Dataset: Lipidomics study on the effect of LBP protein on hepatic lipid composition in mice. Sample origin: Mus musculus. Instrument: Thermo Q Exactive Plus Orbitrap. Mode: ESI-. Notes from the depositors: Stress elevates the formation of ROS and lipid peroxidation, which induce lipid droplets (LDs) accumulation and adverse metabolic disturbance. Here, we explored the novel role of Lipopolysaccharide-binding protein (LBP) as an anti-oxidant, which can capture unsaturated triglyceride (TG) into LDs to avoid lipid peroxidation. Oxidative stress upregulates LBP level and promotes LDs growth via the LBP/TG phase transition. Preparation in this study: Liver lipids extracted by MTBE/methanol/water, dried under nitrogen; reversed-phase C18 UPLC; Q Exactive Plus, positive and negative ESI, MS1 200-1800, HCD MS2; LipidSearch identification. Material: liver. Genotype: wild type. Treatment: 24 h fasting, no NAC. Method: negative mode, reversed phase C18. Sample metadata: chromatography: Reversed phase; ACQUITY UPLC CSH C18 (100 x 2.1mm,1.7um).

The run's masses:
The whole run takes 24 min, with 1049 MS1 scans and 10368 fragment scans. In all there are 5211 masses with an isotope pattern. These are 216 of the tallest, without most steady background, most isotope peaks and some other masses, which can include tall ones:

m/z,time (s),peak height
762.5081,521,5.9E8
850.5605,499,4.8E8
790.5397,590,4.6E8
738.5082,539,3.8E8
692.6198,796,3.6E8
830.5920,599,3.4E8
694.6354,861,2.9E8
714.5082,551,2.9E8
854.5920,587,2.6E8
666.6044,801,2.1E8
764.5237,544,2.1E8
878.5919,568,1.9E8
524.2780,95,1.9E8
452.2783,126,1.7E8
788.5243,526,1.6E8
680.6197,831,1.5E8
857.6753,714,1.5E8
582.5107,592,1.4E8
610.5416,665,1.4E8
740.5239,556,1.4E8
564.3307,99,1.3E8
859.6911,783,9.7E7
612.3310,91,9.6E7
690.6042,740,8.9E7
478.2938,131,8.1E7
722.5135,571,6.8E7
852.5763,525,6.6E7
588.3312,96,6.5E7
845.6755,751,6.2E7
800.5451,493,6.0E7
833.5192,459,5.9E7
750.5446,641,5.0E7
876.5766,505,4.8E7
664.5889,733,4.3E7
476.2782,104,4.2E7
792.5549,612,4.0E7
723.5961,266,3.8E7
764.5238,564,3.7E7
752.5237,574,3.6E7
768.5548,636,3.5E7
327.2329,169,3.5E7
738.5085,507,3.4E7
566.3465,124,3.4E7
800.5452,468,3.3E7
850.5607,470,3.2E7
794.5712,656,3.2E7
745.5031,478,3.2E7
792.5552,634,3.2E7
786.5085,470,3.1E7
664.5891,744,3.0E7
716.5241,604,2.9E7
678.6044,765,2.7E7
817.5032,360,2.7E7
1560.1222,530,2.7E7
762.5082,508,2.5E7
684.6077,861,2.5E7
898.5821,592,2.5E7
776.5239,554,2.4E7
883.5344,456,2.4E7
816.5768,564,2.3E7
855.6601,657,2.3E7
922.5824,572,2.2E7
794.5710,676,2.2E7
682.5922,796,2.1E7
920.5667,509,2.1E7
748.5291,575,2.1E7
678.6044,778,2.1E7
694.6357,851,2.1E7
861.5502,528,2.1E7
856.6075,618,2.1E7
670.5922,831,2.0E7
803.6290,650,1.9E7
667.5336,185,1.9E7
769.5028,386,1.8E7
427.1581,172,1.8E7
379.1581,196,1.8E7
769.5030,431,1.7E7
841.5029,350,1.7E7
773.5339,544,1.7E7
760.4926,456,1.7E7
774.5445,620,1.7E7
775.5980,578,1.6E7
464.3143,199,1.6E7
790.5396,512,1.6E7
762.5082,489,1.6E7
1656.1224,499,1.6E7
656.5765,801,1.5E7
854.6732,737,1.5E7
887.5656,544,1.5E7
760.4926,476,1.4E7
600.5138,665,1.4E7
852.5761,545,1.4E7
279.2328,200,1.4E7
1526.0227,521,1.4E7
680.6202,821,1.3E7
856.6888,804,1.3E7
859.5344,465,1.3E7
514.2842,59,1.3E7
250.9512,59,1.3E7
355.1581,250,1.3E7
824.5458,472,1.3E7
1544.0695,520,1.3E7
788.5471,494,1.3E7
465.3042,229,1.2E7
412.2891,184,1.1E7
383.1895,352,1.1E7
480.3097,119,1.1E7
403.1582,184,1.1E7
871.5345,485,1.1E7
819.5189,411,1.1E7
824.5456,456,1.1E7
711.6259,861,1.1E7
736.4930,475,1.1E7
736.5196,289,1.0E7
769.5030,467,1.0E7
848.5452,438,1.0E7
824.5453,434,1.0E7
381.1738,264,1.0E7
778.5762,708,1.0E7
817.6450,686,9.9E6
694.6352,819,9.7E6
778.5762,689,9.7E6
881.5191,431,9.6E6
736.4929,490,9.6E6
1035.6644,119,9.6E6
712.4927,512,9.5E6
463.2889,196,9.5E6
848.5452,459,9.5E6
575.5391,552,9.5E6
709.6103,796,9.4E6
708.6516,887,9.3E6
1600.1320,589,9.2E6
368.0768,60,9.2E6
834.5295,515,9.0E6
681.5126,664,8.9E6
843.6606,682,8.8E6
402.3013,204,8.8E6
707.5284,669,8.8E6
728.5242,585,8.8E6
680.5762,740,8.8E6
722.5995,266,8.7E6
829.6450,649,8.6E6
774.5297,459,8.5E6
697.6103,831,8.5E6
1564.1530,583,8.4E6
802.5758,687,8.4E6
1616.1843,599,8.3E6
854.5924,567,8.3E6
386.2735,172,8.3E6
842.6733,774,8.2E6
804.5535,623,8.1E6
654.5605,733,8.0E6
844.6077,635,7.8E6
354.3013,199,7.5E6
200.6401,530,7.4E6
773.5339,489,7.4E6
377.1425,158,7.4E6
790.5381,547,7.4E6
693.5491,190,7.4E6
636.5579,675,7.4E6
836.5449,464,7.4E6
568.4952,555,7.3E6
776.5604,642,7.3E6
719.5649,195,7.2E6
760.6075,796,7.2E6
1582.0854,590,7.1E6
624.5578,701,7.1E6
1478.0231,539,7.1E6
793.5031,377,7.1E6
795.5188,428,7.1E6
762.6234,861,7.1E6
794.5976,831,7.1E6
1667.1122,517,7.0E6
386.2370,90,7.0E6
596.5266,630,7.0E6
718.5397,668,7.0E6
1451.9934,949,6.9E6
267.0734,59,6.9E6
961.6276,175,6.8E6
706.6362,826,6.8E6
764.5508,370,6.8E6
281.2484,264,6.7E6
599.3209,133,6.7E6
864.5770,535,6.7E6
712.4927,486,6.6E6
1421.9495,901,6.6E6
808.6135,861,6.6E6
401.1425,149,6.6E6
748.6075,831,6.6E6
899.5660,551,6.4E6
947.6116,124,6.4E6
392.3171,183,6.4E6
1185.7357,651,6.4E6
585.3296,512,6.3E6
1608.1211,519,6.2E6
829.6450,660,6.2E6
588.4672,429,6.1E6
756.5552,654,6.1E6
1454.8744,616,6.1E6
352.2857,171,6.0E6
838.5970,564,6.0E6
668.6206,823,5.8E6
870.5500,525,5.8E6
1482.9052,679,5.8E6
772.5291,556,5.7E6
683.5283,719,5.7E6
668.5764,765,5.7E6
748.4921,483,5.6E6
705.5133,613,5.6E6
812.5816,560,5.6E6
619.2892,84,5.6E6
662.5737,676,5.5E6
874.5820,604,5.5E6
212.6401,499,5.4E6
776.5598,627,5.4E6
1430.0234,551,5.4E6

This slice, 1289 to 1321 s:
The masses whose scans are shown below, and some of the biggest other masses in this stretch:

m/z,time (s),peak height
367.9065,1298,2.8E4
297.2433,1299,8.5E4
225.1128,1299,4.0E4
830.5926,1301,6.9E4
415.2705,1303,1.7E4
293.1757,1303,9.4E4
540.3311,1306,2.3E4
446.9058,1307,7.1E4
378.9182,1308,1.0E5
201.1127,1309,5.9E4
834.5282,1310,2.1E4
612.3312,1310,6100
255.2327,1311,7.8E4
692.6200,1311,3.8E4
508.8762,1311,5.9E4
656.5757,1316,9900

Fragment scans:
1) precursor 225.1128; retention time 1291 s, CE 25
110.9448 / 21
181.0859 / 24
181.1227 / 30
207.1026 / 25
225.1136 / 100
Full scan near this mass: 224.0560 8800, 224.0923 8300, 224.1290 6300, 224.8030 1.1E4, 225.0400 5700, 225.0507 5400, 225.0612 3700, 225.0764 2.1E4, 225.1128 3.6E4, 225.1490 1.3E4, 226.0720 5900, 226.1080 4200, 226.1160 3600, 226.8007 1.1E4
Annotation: C12H17O4-; most likely C12H18O4 as [M-H]-. No structure assigned. Confidence 0.86. The spectrum may be mixed.
Peaks: 181.0859 C10H13O3- (C2H4O lost); 181.1227 C11H17O2- (CO2 lost); 207.1026 C12H15O3- (H2O lost); 225.1136 C12H17O4- precursor

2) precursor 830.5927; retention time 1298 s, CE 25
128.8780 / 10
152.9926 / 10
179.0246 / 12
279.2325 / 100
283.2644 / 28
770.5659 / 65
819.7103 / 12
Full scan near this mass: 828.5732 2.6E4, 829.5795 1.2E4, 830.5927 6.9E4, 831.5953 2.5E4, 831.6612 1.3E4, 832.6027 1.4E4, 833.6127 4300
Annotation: Fragments are those of a phosphatidylcholine. Mass fits PC 18:0_18:2, C44H84NO8P, as [M+HCOO]-.
Peaks: 279.2325 C18H31O2-; 283.2644 C18H35O2-

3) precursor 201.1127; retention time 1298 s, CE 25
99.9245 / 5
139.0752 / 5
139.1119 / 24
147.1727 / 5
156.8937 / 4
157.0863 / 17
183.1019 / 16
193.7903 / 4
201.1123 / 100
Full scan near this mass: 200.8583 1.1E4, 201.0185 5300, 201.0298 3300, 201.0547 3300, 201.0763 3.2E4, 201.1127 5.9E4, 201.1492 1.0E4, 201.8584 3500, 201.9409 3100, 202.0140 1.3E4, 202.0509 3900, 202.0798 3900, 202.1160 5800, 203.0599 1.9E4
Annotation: Tentative composition C10H17O4-. A better scan would help confirm this. Confidence 0.90. The spectrum may be mixed.
Peaks: 139.1119 C9H15O- (CH2O3 lost); 157.0863 C8H13O3- (C2H4O lost); 183.1019 C10H15O3- (H2O lost); 201.1123 C10H17O4- precursor

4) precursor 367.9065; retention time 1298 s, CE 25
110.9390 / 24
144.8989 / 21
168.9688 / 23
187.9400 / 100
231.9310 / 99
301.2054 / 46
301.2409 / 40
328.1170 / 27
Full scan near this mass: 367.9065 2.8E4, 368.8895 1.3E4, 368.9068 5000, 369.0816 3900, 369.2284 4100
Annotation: Likely inorganic or metal-containing ion. Confidence 0.80.

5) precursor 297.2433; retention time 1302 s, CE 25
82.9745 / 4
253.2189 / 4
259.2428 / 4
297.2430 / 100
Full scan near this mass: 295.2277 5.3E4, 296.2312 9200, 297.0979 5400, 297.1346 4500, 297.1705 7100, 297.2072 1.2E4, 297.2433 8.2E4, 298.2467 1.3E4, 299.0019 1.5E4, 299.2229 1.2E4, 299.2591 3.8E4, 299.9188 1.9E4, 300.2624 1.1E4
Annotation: Ion formula C18H33O3-; adduct and structure open. A better scan would help confirm this.

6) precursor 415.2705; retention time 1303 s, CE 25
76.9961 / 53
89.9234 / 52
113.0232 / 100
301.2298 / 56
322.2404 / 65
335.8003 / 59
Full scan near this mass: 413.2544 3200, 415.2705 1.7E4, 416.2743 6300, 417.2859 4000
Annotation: Tentative composition C22H39O7-. Much of the strong signal is not assigned to this ion.

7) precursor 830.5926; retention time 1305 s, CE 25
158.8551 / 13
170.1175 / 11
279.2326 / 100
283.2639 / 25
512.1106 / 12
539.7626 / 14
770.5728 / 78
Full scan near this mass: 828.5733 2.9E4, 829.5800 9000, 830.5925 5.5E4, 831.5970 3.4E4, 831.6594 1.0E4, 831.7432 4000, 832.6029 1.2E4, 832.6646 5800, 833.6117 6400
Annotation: Lipid: PC 18:0_18:2 (C44H84NO8P, [M+HCOO]-).
Peaks: 279.2326 C18H31O2-; 283.2639 C18H35O2-

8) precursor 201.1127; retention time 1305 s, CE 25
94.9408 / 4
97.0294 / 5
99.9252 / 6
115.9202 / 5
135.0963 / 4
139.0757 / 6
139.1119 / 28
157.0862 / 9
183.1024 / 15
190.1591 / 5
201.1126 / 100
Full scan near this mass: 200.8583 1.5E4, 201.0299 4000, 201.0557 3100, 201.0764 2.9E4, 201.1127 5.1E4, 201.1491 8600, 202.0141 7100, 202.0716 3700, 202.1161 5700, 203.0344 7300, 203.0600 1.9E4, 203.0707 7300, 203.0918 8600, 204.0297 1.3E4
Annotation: Ion formula C10H17O4-; adduct and structure open. Confidence 0.92. Likely class: Fatty Acyls.
Peaks: 97.0294 C5H5O2- (C5H12O2 lost); 139.0757 C8H11O2- (C2H6O2 lost); 139.1119 C9H15O- (CH2O3 lost); 157.0862 C8H13O3- (C2H4O lost); 183.1024 C10H15O3- (H2O lost); 201.1126 C10H17O4- precursor

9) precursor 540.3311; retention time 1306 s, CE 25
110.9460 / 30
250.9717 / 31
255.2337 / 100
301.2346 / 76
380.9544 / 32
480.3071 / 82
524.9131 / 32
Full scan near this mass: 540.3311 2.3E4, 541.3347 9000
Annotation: Lipid: LPC 16:0 (C24H50NO7P, [M+HCOO]-).
Peaks: 255.2337 C16H31O2-

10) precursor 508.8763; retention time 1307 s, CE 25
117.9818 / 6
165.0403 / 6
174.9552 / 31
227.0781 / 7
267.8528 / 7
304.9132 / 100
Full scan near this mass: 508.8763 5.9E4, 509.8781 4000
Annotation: Likely inorganic or metal-containing ion. Confidence 0.65.

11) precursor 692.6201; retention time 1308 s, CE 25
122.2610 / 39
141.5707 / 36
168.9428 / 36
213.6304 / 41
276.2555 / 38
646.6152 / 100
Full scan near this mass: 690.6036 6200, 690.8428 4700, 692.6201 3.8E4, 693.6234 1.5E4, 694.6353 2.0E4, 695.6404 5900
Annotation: Ion formula C43H82NO5-; adduct and structure open. Much of the strong signal is not assigned to this ion.

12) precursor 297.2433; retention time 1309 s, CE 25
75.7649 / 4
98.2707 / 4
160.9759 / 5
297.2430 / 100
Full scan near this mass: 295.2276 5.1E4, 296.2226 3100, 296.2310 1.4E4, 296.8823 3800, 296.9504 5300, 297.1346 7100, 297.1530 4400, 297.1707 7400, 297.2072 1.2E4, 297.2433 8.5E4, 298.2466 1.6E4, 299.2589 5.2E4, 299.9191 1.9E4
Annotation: Ion formula C18H33O3-; adduct and structure open. A better scan would help confirm this.

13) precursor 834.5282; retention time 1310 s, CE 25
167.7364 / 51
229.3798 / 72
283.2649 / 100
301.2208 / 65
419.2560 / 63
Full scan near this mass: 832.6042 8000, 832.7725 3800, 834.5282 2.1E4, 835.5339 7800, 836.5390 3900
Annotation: Ion formula C46H77NO10P-; adduct and structure open. A better scan would help confirm this. Much of the strong signal is not assigned to this ion.

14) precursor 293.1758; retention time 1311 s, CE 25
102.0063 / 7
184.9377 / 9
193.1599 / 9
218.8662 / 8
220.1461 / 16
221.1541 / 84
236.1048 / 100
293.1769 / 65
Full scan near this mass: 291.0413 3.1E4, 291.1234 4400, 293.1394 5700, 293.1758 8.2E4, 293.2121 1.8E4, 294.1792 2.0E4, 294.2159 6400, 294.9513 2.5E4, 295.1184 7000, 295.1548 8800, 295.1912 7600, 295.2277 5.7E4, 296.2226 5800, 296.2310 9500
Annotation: Ion formula C17H25O4-; adduct and structure open. Confidence 1.00.
Peaks: 193.1599 C13H21O- (C4H4O3 lost); 220.1461 C14H20O2-•; 221.1541 C14H21O2- (C3H4O2 lost); 236.1048 C13H16O4-•; 293.1769 C17H25O4- precursor

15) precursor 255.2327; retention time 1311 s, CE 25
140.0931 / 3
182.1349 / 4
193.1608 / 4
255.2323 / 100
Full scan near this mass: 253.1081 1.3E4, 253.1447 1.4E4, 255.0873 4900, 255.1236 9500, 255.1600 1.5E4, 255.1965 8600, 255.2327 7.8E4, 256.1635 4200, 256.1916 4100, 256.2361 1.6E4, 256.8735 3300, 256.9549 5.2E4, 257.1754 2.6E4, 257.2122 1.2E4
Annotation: Tentative composition C16H31O2-. May be an in-source fragment.

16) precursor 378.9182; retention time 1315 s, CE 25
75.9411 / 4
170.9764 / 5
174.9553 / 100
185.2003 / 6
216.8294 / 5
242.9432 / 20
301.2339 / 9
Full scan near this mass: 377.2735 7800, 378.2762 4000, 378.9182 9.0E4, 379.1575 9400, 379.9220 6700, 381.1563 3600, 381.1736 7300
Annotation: Likely inorganic or metal-containing ion. A better scan would help confirm this. Confidence 0.78.

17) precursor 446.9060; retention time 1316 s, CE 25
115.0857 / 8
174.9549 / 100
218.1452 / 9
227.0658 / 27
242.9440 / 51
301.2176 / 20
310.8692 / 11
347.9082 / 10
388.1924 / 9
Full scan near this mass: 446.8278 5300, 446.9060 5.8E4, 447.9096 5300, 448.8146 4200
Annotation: Likely inorganic or metal-containing ion. Confidence 0.80.

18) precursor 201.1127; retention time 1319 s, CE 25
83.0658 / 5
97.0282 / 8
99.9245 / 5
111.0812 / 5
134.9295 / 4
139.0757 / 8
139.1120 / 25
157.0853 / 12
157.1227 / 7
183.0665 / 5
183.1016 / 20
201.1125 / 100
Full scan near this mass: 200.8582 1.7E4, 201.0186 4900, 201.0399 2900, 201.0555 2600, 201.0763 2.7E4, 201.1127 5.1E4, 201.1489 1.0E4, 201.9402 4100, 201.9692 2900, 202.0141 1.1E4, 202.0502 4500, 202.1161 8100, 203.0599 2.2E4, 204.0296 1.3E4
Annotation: Ion formula C10H17O4-; adduct and structure open. Confidence 0.92.
Peaks: 111.0812 C7H11O- (C3H6O3 lost); 139.0757 C8H11O2- (C2H6O2 lost); 139.1120 C9H15O- (CH2O3 lost); 157.1227 C9H17O2- (CO2 lost); 183.1016 C10H15O3- (H2O lost); 201.1125 C10H17O4- precursor

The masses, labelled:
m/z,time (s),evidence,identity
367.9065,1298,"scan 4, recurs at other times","probably an inorganic or metal-containing ion (perhaps background, or a peak's tail)"
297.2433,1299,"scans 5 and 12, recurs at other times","probably C18H33O3- (perhaps background, or a peak's tail)"
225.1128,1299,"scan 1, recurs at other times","probably C12H18O4 [M-H]- (the spectrum may be mixed) (perhaps background, or a peak's tail)"
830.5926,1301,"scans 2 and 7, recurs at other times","PC 18:0_18:2, C44H84NO8P [M+HCOO]- (perhaps background, or a peak's tail)"
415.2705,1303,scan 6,tentatively C22H39O7- (the spectrum may be mixed)
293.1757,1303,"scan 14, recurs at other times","C17H25O4- (perhaps background, or a peak's tail)"
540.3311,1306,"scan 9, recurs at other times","LPC 16:0, C24H50NO7P [M+HCOO]- (perhaps background, or a peak's tail)"
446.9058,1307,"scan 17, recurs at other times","probably an inorganic or metal-containing ion (perhaps background, or a peak's tail)"
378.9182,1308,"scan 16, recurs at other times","probably an inorganic or metal-containing ion (perhaps background, or a peak's tail)"
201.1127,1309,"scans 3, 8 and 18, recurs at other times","tentatively C10H17O4- (the spectrum may be mixed) (perhaps background, or a peak's tail)"
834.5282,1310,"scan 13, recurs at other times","probably C46H77NO10P- (the spectrum may be mixed) (perhaps background, or a peak's tail)"
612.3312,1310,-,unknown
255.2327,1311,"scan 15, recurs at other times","tentatively C16H31O2- (perhaps background, or a peak's tail)"
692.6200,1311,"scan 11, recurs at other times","probably C43H82NO5- (the spectrum may be mixed) (perhaps background, or a peak's tail)"
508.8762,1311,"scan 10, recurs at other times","probably an inorganic or metal-containing ion (perhaps background, or a peak's tail)"
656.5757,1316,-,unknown